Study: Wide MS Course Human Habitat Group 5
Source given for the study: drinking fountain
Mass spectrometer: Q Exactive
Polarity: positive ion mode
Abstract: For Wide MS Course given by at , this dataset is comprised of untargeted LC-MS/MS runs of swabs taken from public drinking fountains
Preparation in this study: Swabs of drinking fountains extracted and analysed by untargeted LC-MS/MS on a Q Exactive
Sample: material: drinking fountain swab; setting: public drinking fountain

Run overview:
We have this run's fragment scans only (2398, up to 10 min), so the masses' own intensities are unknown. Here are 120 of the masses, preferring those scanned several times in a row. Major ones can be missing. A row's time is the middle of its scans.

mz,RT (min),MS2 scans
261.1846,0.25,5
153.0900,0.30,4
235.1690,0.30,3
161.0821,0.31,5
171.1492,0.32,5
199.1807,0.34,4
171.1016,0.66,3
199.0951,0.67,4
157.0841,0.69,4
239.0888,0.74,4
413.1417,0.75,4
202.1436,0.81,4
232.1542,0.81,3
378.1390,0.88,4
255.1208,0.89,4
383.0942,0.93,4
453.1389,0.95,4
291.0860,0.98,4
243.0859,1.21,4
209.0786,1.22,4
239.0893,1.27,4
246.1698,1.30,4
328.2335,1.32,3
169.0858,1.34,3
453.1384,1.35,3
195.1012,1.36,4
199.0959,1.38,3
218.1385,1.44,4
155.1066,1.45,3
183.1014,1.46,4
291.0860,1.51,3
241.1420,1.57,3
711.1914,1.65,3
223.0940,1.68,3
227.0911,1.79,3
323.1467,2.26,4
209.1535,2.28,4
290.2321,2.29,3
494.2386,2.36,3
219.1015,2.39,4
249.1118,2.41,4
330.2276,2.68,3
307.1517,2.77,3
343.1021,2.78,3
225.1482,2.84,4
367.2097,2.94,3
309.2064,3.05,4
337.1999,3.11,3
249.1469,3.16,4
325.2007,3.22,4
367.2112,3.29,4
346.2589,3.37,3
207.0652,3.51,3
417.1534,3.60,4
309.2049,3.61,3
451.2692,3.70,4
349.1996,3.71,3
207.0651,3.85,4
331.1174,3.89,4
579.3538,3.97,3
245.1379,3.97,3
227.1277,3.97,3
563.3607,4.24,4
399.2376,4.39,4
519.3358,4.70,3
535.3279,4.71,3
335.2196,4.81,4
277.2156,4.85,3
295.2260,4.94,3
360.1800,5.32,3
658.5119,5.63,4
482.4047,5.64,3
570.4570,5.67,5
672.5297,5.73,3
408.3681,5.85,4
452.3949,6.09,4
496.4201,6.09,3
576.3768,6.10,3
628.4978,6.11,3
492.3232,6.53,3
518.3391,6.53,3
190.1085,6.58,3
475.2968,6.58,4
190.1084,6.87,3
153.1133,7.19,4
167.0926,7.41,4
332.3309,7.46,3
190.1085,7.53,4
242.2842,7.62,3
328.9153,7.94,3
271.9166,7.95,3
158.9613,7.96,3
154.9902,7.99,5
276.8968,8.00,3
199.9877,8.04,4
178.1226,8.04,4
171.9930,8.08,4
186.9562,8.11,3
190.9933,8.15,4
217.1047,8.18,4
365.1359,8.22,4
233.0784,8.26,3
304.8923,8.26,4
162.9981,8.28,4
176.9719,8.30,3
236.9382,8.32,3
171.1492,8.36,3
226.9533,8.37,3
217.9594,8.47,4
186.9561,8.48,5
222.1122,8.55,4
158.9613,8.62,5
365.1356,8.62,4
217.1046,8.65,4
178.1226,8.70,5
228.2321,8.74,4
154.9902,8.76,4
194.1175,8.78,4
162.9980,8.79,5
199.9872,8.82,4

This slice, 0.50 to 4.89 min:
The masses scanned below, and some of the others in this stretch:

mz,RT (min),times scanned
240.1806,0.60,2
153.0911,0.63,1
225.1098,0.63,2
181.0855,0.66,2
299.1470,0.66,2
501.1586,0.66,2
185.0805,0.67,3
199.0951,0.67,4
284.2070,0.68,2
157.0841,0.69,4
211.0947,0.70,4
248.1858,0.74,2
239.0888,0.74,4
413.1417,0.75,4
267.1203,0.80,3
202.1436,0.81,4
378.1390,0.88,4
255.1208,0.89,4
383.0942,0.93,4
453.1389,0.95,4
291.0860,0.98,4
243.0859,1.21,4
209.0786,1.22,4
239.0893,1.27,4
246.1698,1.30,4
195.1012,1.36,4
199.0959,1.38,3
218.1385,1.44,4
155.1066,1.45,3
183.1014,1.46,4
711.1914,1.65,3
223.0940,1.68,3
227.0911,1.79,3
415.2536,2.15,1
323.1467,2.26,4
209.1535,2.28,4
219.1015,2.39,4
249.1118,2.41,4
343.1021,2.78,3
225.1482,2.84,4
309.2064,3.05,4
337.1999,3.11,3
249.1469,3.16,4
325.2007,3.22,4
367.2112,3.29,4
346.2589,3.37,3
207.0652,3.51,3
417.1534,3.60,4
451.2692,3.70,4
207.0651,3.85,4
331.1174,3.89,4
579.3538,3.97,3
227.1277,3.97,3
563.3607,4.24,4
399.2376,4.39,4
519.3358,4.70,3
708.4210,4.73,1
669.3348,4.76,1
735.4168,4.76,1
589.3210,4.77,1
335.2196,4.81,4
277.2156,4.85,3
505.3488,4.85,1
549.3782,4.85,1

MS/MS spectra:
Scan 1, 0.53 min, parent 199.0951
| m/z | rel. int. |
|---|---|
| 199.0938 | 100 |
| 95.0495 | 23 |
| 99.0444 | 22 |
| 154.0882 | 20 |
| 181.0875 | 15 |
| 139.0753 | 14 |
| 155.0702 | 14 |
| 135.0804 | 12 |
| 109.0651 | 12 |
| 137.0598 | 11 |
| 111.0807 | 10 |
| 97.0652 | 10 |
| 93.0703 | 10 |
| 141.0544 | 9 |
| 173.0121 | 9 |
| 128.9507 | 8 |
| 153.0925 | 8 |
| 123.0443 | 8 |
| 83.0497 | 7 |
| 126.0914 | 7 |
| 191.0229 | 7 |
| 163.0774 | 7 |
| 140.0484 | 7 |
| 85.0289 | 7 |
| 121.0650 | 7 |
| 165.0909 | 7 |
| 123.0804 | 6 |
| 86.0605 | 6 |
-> Precursor loses C2H4O2 to 139.0753. Small ions: 155.0702 C8H11O3+, 126.0914 C7H12NO+, 123.0443 C7H7O2+, 121.0650 C8H9O+, 111.0807 C7H11O+, 109.0651 C7H9O+, 99.0444 C5H7O2+, 97.0652 C6H9O+, 95.0495 C6H7O+, 93.0703 C7H9+, 85.0289 C4H5O2+, 83.0497 C5H7O+. Formula: undetermined. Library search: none.

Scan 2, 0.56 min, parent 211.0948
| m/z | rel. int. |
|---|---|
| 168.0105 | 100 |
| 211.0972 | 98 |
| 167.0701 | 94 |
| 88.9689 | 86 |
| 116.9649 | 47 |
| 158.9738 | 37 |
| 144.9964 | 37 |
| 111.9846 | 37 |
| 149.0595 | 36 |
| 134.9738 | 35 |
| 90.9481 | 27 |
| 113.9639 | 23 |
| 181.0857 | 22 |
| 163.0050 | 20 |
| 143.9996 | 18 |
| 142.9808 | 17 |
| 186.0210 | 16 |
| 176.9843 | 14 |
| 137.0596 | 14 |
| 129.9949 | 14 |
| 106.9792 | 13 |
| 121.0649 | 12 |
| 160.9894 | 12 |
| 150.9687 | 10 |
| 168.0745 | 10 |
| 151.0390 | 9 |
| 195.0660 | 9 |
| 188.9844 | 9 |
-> Precursor loses CH2O to 181.0857. Small ions: 121.0649 C8H9O+. Formula: undetermined. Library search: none.

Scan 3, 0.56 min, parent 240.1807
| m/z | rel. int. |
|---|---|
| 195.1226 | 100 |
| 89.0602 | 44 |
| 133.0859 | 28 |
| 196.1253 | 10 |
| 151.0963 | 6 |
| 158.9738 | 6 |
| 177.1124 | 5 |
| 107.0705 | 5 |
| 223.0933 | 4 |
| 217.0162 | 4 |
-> [M+NH4]+ of C10H22O5, probably 3,6,9,12-Tetraoxatetradecan-1-ol, CCOCCOCCOCCOCCO. Likely class: Organooxygen compounds.
Peak assignments:
- m/z 89.0602 C4H9O2+
- m/z 107.0705 C4H11O3+ from *OCCOCCO
- m/z 151.0963 C6H15O4+ from *OCCOCCOCCO
- m/z 177.1124 C8H17O4+
- m/z 195.1226 C8H19O5+ (loss of C2H7N)
Chance of each structure for C10H22O5 [M+NH4]+:
- 3,6,9,12-Tetraoxatetradecan-1-ol, CCOCCOCCOCCOCCO 71%
- other 29%

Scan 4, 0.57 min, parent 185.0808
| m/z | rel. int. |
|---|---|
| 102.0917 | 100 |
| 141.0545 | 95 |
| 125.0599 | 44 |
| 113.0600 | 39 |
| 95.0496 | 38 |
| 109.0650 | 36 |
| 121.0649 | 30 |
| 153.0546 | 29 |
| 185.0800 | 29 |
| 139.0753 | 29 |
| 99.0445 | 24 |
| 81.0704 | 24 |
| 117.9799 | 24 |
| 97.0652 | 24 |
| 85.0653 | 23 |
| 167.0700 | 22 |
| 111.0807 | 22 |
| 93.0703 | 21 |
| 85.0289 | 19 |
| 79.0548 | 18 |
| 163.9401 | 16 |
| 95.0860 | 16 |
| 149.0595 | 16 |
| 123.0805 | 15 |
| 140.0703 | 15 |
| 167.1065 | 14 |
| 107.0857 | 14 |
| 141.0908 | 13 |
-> Likely formula C9H12O4 ([M+H]+, ion C9H13O4+).
Peak assignments:
- m/z 79.0548 C6H7+ (loss of C3H6O4)
- m/z 81.0704 C6H9+ (loss of C3H4O4)
- m/z 85.0289 C4H5O2+ (loss of C5H8O2)
- m/z 85.0653 C5H9O+ (loss of C4H4O3)
- m/z 93.0703 C7H9+ (loss of C2H4O4)
- m/z 95.0496 C6H7O+ (loss of C3H6O3)
- m/z 95.0860 C7H11+ (loss of C2H2O4)
- m/z 97.0652 C6H9O+ (loss of C3H4O3)
- m/z 99.0445 C5H7O2+ (loss of C4H6O2)
- m/z 107.0857 C8H11+ (loss of CH2O4)
- m/z 109.0650 C7H9O+ (loss of C2H4O3)
- m/z 111.0807 C7H11O+ (loss of C2H2O3)
- m/z 113.0600 C6H9O2+ (loss of C3H4O2)
- m/z 121.0649 C8H9O+ (loss of CH2O2 + H2O)
- m/z 125.0599 C7H9O2+ (loss of C2H4O2)
- m/z 139.0753 C8H11O2+ (loss of CH2O2)
- m/z 141.0545 C7H9O3+ (loss of C2H4O)
- m/z 141.0908 C8H13O2+ (loss of CO2)
- m/z 149.0595 C9H9O2+ (loss of 2 H2O)
- m/z 153.0546 C8H9O3+ (loss of CH4O)
- m/z 167.0700 C9H11O3+ (loss of H2O)
- m/z 185.0800 precursor

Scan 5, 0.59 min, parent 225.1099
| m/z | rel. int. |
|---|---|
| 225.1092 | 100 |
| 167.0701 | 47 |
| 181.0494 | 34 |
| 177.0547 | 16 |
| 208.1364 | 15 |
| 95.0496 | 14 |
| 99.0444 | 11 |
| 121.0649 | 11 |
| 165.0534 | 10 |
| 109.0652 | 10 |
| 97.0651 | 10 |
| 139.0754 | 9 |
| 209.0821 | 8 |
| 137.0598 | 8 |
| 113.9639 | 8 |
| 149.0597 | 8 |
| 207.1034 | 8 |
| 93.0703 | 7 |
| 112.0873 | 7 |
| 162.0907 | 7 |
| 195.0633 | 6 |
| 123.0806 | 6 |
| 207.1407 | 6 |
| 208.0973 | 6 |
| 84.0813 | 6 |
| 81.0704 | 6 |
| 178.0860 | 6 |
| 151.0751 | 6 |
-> Small ions: 99.0444 C5H7O2+, 97.0651 C6H9O+, 84.0813 C5H10N+, 81.0704 C6H9+. Formula: undetermined. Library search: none.

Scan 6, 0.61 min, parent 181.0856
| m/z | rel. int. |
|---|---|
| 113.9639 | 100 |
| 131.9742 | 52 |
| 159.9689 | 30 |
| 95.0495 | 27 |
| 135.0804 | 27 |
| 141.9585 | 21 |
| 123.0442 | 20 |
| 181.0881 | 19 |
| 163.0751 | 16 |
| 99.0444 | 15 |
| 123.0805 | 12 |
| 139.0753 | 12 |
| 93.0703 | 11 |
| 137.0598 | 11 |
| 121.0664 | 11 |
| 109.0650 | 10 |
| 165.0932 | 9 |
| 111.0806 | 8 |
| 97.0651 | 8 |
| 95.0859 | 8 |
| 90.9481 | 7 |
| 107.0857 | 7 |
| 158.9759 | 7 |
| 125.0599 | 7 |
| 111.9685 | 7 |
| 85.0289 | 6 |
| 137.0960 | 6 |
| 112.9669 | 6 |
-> Best ion formula, uncertain: C10H13O3+. Some main peaks are unassigned, so the spectrum may be mixed.

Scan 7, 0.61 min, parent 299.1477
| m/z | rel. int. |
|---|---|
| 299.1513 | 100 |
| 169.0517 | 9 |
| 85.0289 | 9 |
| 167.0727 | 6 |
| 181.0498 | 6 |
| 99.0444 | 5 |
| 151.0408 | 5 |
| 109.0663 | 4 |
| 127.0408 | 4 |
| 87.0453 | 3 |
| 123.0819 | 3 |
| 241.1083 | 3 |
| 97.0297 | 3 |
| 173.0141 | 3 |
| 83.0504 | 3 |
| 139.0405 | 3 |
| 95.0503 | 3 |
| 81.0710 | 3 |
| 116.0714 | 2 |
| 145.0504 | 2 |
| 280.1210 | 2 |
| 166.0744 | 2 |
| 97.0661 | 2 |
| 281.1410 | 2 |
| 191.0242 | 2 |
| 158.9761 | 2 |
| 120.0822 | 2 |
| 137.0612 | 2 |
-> Small ions: 99.0444 C5H7O2+, 85.0289 C4H5O2+. Formula: undetermined. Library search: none.

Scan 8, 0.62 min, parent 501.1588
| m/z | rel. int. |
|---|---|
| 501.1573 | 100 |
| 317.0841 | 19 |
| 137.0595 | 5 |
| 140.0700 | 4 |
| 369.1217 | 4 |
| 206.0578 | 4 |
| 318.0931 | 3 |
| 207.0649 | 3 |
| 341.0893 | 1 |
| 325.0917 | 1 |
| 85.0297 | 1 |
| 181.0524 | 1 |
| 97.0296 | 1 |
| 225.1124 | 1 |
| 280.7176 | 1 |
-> Tentatively COc1cc(OC)c(OC2OC(COC3OCC(O)(CO)C3O)C(O)C(O)C2O)c(OC)c1 or a related isomer (C20H30O13, [M+Na]+). Likely class: Organooxygen compounds.
Peak assignments:
- m/z 137.0595 C8H9O2+
- m/z 206.0578 C11H10O4+•
- m/z 207.0649 C11H11O4+
- m/z 225.1124 C12H17O4+
- m/z 317.0841 C11H18NaO9+ (loss of C9H12O4)
- m/z 325.0917 C15H17O8+
- m/z 501.1573 precursor

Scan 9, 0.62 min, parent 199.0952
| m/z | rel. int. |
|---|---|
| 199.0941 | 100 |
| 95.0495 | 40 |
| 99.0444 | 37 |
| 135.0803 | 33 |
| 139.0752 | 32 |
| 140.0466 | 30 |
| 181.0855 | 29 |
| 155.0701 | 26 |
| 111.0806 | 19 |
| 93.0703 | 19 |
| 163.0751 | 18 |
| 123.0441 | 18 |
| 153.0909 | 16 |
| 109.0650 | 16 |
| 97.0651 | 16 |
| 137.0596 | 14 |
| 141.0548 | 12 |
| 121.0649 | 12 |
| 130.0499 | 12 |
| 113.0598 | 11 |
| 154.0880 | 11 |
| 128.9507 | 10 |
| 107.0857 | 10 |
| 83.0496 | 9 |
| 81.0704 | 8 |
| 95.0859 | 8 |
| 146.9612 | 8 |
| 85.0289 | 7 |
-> Precursor loses H2O to 181.0855, 2 H2O to 163.0751, CH2O2 to 153.0909, C2H4O2 to 139.0752. Small ions: 155.0701 C8H11O3+, 141.0548 C7H9O3+, 130.0499 C5H8NO3+, 123.0441 C7H7O2+, 121.0649 C8H9O+, 113.0598 C6H9O2+, 111.0806 C7H11O+, 109.0650 C7H9O+, 107.0857 C8H11+, 99.0444 C5H7O2+, 97.0651 C6H9O+, 95.0859 C7H11+, 95.0495 C6H7O+, 93.0703 C7H9+, 85.0289 C4H5O2+, 83.0496 C5H7O+, 81.0704 C6H9+. Formula: undetermined. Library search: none.

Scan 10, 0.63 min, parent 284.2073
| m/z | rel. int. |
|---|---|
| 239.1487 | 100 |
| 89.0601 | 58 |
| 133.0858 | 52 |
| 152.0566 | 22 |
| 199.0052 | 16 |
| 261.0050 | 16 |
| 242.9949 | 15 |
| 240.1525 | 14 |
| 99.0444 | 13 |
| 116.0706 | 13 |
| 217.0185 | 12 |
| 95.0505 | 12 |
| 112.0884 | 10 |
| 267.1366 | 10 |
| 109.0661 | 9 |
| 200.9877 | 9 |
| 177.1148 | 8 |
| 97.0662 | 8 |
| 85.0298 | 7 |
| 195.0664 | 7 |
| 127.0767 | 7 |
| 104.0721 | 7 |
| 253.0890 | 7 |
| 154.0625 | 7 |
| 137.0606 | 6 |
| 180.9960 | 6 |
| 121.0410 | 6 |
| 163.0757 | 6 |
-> Likely formula C12H26O6 ([M+NH4]+, ion C12H30NO6+). Likely class: Organooxygen compounds. A better scan would help confirm this.
Peak assignments:
- m/z 89.0601 C4H9O2+
- m/z 99.0444 C5H7O2+
- m/z 133.0858 C6H13O3+
- m/z 137.0606 C8H9O2+
- m/z 239.1487 C10H23O6+ (loss of C2H7N)
Chance of each structure for C12H26O6 [M+NH4]+:
- 3,6,9,12,15-Pentaoxaheptadecan-1-ol, CCOCCOCCOCCOCCOCCO 49%
- other 51%

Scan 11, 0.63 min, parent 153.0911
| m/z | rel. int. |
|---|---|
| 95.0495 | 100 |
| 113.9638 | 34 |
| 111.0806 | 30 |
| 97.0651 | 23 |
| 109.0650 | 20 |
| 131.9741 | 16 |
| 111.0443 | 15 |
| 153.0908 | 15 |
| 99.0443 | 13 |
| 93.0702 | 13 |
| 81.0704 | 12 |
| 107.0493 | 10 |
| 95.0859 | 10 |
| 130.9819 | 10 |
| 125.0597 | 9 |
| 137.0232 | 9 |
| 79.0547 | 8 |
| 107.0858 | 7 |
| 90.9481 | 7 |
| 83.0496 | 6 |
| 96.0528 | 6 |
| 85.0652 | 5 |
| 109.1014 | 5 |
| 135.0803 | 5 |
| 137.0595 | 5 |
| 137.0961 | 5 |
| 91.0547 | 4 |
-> Likely formula C9H12O2 ([M+H]+, ion C9H13O2+).
Peak assignments:
- m/z 79.0547 C6H7+ (loss of C3H6O2)
- m/z 81.0704 C6H9+ (loss of C3H4O2)
- m/z 83.0496 C5H7O+ (loss of C4H6O)
- m/z 85.0652 C5H9O+ (loss of C4H4O)
- m/z 91.0547 C7H7+ (loss of C2H6O2)
- m/z 93.0702 C7H9+ (loss of C2H4O2)
- m/z 95.0495 C6H7O+ (loss of C3H6O)
- m/z 95.0859 C7H11+ (loss of C2H2O2)
- m/z 97.0651 C6H9O+ (loss of C3H4O)
- m/z 99.0443 C5H7O2+ (loss of C4H6)
- m/z 107.0493 C7H7O+ (loss of C2H6O)
- m/z 107.0858 C8H11+ (loss of CH2O2)
- m/z 109.0650 C7H9O+ (loss of C2H4O)
- m/z 109.1014 C8H13+ (loss of CO2)
- m/z 111.0443 C6H7O2+ (loss of C3H6)
- m/z 111.0806 C7H11O+ (loss of C2H2O)
- m/z 125.0597 C7H9O2+ (loss of C2H4)
- m/z 137.0595 C8H9O2+ (loss of CH4)
- m/z 153.0908 precursor

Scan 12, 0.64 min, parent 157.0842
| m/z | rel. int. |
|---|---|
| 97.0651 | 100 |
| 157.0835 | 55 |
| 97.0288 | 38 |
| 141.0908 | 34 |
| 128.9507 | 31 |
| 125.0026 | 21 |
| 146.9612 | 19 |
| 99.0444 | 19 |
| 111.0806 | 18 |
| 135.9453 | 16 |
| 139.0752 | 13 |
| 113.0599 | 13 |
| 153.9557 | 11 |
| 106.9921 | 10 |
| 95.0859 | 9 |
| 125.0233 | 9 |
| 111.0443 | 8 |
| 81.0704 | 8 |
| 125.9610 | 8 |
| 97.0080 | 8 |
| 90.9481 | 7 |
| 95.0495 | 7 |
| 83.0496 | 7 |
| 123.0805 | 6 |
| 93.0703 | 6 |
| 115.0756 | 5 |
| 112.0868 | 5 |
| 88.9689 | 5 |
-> Best ion formula, uncertain: C6H14NaO3+. This spectrum alone may not be enough to confirm it.

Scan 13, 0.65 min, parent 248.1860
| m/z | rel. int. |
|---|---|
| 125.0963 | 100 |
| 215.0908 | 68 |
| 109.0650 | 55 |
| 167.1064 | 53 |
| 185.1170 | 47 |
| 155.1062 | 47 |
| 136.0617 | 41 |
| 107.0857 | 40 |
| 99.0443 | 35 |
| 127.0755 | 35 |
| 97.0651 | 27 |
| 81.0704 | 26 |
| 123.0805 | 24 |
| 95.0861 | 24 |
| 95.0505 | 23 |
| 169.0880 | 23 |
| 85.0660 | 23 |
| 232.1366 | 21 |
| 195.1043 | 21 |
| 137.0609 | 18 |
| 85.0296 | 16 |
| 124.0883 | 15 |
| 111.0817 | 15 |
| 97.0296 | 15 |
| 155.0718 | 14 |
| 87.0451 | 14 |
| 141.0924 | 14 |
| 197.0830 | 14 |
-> Likely formula C12H22O4 ([M+NH4]+, ion C12H26NO4+).
Peak assignments:
- m/z 81.0704 C6H9+
- m/z 87.0451 C4H7O2+ (loss of C8H19NO2)
- m/z 95.0861 C7H11+
- m/z 97.0651 C6H9O+
- m/z 99.0443 C5H7O2+
- m/z 107.0857 C8H11+
- m/z 109.0650 C7H9O+
- m/z 127.0755 C7H11O2+
- m/z 155.1062 C9H15O2+
- m/z 167.1064 C10H15O2+
- m/z 185.1170 C10H17O3+

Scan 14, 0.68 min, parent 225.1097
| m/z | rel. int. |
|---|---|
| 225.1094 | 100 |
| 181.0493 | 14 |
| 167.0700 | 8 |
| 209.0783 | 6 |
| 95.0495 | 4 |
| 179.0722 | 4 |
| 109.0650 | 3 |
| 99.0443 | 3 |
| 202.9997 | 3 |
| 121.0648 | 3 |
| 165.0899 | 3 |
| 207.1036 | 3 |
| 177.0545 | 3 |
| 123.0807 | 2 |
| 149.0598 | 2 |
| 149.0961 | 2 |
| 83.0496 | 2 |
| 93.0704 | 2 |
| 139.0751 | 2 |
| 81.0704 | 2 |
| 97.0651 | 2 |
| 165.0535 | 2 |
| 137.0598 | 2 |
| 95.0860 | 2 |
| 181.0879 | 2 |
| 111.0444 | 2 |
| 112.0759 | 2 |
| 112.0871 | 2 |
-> Likely formula C10H18O4 ([M+Na]+, ion C10H18NaO4+).

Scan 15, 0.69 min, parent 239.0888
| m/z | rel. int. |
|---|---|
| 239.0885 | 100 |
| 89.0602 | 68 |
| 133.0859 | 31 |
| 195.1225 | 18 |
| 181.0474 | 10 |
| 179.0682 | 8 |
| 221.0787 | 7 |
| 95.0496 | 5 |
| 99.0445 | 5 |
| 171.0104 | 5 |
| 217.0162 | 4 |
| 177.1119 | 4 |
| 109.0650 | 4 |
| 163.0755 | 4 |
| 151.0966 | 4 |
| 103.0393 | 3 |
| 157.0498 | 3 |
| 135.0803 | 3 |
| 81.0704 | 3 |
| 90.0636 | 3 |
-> Likely formula C10H16O5 ([M+Na]+, ion C10H16NaO5+). A better scan would help confirm this.
Peak assignments:
- m/z 81.0704 C6H9+ (loss of C4H7NaO5)
- m/z 89.0602 C4H9O2+ (loss of C6H7NaO3)
- m/z 95.0496 C6H7O+ (loss of C4H9NaO4)
- m/z 99.0445 C5H7O2+ (loss of C5H9NaO3)
- m/z 103.0393 C4H7O3+ (loss of C6H9NaO2)
- m/z 109.0650 C7H9O+ (loss of C3H7NaO4)
- m/z 133.0859 C6H13O3+ (loss of C4H3NaO2)
- m/z 151.0966 C6H15O4+ (loss of C4HNaO)
- m/z 157.0498 C7H9O4+ (loss of C3H7NaO)
- m/z 163.0755 C10H11O2+
- m/z 179.0682 C8H12NaO3+ (loss of C2H4O2)
- m/z 181.0474 C7H10NaO4+ (loss of C3H6O)
- m/z 221.0787 C10H14NaO4+ (loss of H2O)
- m/z 239.0885 precursor

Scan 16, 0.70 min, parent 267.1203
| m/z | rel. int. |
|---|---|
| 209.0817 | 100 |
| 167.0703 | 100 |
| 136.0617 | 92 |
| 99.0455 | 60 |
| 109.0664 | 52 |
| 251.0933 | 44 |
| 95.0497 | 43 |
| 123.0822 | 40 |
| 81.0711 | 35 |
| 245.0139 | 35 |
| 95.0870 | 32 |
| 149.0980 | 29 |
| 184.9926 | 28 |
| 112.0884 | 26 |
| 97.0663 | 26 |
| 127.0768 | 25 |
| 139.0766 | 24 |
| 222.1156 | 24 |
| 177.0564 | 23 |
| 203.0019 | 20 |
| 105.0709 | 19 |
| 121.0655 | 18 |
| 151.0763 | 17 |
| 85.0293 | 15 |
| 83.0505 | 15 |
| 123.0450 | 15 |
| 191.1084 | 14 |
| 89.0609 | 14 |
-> Small ions: 136.0617 C5H6N5+, 95.0497 C6H7O+. Formula: undetermined. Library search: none.

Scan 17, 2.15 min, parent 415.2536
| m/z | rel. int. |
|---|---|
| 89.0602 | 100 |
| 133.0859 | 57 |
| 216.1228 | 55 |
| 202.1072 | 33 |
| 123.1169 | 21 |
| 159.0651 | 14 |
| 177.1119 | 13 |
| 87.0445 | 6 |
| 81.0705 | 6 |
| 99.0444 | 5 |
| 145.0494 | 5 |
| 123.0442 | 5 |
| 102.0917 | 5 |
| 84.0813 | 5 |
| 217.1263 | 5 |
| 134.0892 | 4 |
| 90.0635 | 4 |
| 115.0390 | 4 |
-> [M+H]+ of C18H38O10, probably Nonaethylene glycol, OCCOCCOCCOCCOCCOCCOCCOCCOCCO. Likely class: Organooxygen compounds.
Peak assignments:
- m/z 81.0705 C6H9+
- m/z 87.0445 C4H7O2+
- m/z 89.0602 C4H9O2+ from *CCOCCO
- m/z 99.0444 C5H7O2+
- m/z 115.0390 C5H7O3+
- m/z 123.0442 C7H7O2+
- m/z 123.1169 C9H15+
- m/z 133.0859 C6H13O3+ from *CCOCCOCCO
- m/z 145.0494 C6H9O4+
- m/z 159.0651 C7H11O4+
- m/z 177.1119 C8H17O4+ from *CCOCCOCCOCCO
Chance of each structure for C18H38O10 [M+H]+:
- Nonaethylene glycol, OCCOCCOCCOCCOCCOCCOCCOCCOCCO 86%
- other 14%

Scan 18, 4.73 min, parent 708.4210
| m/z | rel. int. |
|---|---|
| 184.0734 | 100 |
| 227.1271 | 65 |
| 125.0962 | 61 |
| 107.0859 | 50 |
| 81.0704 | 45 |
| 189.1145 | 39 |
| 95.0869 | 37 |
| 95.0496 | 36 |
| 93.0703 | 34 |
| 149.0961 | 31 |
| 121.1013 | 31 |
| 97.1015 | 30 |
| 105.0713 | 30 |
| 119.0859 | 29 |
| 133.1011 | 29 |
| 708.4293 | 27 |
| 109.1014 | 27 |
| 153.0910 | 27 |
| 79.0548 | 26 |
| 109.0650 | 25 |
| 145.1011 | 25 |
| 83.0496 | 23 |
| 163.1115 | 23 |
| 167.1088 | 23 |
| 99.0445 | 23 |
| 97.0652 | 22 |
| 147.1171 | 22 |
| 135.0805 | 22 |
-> Small ions: 149.0961 C10H13O+, 147.1171 C11H15+, 145.1011 C11H13+, 133.1011 C10H13+, 119.0859 C9H11+, 109.1014 C8H13+, 109.0650 C7H9O+, 107.0859 C8H11+, 99.0445 C5H7O2+, 97.1015 C7H13+, 97.0652 C6H9O+, 95.0496 C6H7O+, 93.0703 C7H9+, 83.0496 C5H7O+, 81.0704 C6H9+, 79.0548 C6H7+. Formula: undetermined. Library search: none.

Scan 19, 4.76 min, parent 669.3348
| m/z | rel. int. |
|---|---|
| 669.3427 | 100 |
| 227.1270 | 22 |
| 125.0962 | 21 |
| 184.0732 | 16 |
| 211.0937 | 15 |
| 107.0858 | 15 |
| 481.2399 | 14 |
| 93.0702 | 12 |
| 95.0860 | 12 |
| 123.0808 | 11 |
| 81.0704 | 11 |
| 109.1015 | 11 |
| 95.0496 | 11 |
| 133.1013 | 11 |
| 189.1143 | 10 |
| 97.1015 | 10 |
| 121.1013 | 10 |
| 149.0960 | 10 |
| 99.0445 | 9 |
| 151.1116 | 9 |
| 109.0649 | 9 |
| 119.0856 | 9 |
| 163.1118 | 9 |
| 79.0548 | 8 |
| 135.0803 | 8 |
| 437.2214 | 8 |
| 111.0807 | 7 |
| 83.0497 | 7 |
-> Small ions: 163.1118 C11H15O+, 151.1116 C10H15O+, 149.0960 C10H13O+, 133.1013 C10H13+, 119.0856 C9H11+, 111.0807 C7H11O+, 109.1015 C8H13+, 109.0649 C7H9O+, 107.0858 C8H11+, 99.0445 C5H7O2+, 97.1015 C7H13+, 95.0860 C7H11+, 95.0496 C6H7O+, 93.0702 C7H9+, 83.0497 C5H7O+, 81.0704 C6H9+, 79.0548 C6H7+. Tentative formulas, best first: C34H50N2NaO10+ 0.11. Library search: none.

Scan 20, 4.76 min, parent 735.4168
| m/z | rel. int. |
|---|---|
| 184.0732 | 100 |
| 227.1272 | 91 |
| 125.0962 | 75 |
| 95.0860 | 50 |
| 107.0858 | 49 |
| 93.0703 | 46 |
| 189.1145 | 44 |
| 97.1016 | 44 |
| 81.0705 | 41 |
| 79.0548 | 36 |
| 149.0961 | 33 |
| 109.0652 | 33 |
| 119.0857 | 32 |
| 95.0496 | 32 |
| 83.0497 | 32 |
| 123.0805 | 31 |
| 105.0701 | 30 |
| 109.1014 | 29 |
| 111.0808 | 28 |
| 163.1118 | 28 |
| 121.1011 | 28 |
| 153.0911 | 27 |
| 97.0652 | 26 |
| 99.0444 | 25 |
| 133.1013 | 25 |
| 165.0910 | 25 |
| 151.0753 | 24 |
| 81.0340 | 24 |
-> Small ions: 163.1118 C11H15O+, 149.0961 C10H13O+, 133.1013 C10H13+, 119.0857 C9H11+, 111.0808 C7H11O+, 109.1014 C8H13+, 109.0652 C7H9O+, 107.0858 C8H11+, 105.0701 C8H9+, 99.0444 C5H7O2+, 97.1016 C7H13+, 97.0652 C6H9O+, 95.0860 C7H11+, 95.0496 C6H7O+, 93.0703 C7H9+, 83.0497 C5H7O+, 81.0705 C6H9+, 81.0340 C5H5O+, 79.0548 C6H7+. Formula: undetermined. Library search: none.

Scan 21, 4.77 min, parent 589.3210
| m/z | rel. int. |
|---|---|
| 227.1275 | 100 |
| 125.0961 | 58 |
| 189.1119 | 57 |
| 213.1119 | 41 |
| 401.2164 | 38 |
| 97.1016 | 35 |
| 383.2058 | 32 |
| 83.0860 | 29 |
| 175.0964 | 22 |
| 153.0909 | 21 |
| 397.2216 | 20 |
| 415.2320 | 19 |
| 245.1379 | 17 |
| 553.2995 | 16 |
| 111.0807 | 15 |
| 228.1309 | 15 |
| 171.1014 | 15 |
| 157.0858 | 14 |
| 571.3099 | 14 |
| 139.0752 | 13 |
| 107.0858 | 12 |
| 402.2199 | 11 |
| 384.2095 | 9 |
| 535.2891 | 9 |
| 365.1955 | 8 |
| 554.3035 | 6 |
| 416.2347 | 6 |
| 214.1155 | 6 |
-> Best ion formula, uncertain: C29H49O12+.
Peak assignments:
- m/z 83.0860 C6H11+
- m/z 97.1016 C7H13+
- m/z 107.0858 C8H11+
- m/z 111.0807 C7H11O+
- m/z 139.0752 C8H11O2+
- m/z 153.0909 C9H13O2+
- m/z 157.0858 C8H13O3+
- m/z 171.1014 C9H15O3+
- m/z 175.0964 C8H15O4+
- m/z 189.1119 C9H17O4+
- m/z 213.1119 C11H17O4+
- m/z 227.1275 C12H19O4+
- m/z 245.1379 C12H21O5+
- m/z 365.1955 C20H29O6+
- m/z 383.2058 C20H31O7+
- m/z 397.2216 C21H33O7+ (loss of C8H16O5)
- m/z 401.2164 C20H33O8+ (loss of C9H16O4)
- m/z 415.2320 C21H35O8+ (loss of C8H14O4)
- m/z 535.2891 C29H43O9+ (loss of 3 H2O)
- m/z 553.2995 C29H45O10+ (loss of 2 H2O)
- m/z 571.3099 C29H47O11+ (loss of H2O)

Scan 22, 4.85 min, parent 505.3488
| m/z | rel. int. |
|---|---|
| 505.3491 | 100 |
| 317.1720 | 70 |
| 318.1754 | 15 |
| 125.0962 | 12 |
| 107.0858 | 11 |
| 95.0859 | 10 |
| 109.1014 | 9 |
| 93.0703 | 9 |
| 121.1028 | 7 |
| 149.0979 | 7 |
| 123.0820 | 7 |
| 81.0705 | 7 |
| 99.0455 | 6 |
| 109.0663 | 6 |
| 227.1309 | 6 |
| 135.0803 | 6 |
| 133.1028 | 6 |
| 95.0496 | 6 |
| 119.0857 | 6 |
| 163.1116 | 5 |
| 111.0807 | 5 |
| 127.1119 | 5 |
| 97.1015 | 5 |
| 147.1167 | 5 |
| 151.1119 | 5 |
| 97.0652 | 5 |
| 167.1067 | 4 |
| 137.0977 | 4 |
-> Small ions: 163.1116 C11H15O+, 151.1119 C10H15O+, 147.1167 C11H15+, 127.1119 C8H15O+, 119.0857 C9H11+, 111.0807 C7H11O+, 109.1014 C8H13+, 107.0858 C8H11+, 97.1015 C7H13+, 97.0652 C6H9O+, 95.0859 C7H11+, 95.0496 C6H7O+, 93.0703 C7H9+, 81.0705 C6H9+. Formula: undetermined. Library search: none.

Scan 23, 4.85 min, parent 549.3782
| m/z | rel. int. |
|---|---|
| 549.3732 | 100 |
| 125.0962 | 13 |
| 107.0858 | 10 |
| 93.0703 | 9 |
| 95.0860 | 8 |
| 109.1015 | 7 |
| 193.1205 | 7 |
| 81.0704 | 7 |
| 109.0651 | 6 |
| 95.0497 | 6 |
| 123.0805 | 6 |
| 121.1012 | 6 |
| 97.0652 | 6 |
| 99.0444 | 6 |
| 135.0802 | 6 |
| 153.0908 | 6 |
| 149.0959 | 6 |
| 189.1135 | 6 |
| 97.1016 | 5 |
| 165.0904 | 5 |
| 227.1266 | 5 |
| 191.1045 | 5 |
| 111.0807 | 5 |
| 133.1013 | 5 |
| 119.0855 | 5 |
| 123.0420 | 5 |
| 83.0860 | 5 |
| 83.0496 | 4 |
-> Small ions: 149.0959 C10H13O+, 133.1013 C10H13+, 119.0855 C9H11+, 111.0807 C7H11O+, 109.1015 C8H13+, 109.0651 C7H9O+, 107.0858 C8H11+, 99.0444 C5H7O2+, 97.1016 C7H13+, 97.0652 C6H9O+, 95.0860 C7H11+, 95.0497 C6H7O+, 93.0703 C7H9+, 83.0860 C6H11+, 83.0496 C5H7O+, 81.0704 C6H9+. Formula: undetermined. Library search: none. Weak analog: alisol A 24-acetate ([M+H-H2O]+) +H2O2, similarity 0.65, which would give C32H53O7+.

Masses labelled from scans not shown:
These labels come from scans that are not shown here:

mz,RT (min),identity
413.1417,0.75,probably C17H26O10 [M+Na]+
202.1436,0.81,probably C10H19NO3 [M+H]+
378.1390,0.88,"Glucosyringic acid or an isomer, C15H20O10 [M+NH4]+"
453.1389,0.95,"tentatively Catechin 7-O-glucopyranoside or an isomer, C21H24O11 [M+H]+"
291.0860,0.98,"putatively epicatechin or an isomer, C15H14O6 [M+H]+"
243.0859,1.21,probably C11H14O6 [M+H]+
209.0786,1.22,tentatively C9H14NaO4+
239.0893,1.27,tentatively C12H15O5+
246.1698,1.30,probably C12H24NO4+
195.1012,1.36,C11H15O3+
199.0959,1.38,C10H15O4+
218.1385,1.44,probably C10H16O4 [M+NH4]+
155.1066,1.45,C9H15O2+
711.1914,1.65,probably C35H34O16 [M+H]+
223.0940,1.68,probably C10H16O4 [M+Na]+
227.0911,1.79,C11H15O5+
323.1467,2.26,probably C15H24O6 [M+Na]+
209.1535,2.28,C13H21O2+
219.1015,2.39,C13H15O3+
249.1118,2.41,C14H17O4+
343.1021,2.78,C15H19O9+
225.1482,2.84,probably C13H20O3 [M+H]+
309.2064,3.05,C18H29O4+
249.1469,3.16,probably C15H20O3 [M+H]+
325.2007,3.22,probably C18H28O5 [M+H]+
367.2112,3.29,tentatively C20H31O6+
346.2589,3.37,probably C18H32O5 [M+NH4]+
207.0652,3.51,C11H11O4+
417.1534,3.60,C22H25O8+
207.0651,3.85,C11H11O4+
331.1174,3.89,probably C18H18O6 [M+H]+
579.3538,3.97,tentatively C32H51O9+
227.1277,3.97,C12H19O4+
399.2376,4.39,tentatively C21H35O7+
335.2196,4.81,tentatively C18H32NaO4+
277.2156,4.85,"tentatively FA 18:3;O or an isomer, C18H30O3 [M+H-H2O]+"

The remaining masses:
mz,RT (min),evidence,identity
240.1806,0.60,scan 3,"likely 3,6,9,12-Tetraoxatetradecan-1-ol, C10H22O5 [M+NH4]+, usually a lab contaminant"
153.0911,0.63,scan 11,probably C9H12O2 [M+H]+
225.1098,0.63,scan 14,probably C10H18O4 [M+Na]+
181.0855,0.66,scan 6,tentatively C10H13O3+ (the spectrum may be mixed)
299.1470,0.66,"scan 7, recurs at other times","unassigned (perhaps background, or a peak's tail)"
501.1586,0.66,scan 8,"tentatively COc1cc(OC)c(OC2OC(COC3OCC(O)(CO)C3O)C(O)C(O)C2O)c(OC)c1 or an isomer, C20H30O13 [M+Na]+"
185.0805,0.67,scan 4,probably C9H12O4 [M+H]+
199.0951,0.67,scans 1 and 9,unassigned
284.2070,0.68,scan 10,probably C12H26O6 [M+NH4]+
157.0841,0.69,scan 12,tentatively C6H14NaO3+
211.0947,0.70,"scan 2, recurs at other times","unassigned (perhaps background, or a peak's tail)"
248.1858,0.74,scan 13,probably C12H22O4 [M+NH4]+
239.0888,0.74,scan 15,probably C10H16O5 [M+Na]+
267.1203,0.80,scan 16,unassigned
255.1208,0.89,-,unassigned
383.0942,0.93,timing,probably [M+Na]+ of the molecule that gives 378.1390 (Glucosyringic acid or an isomer)
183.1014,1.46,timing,probably [M+H-H2O]+ of the molecule that gives 218.1385 (C10H16O4)
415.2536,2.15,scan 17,"likely Nonaethylene glycol, C18H38O10 [M+H]+, usually a lab contaminant"
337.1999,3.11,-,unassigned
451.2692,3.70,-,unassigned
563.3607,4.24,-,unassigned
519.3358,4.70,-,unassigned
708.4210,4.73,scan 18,unassigned
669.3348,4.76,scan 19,unassigned
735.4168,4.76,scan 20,unassigned
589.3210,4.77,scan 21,tentatively C29H49O12+
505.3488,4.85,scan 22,unassigned
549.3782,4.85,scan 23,unassigned

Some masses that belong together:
- At 0.88 min, 2 masses probably come from one molecule, Glucosyringic acid or an isomer (C15H20O10): 378.1390 [M+NH4]+ and 383.0942 [M+Na]+.
- At 1.44 min, 2 masses probably come from one molecule, C10H16O4: 218.1385 [M+NH4]+ and 183.1014 [M+H-H2O]+.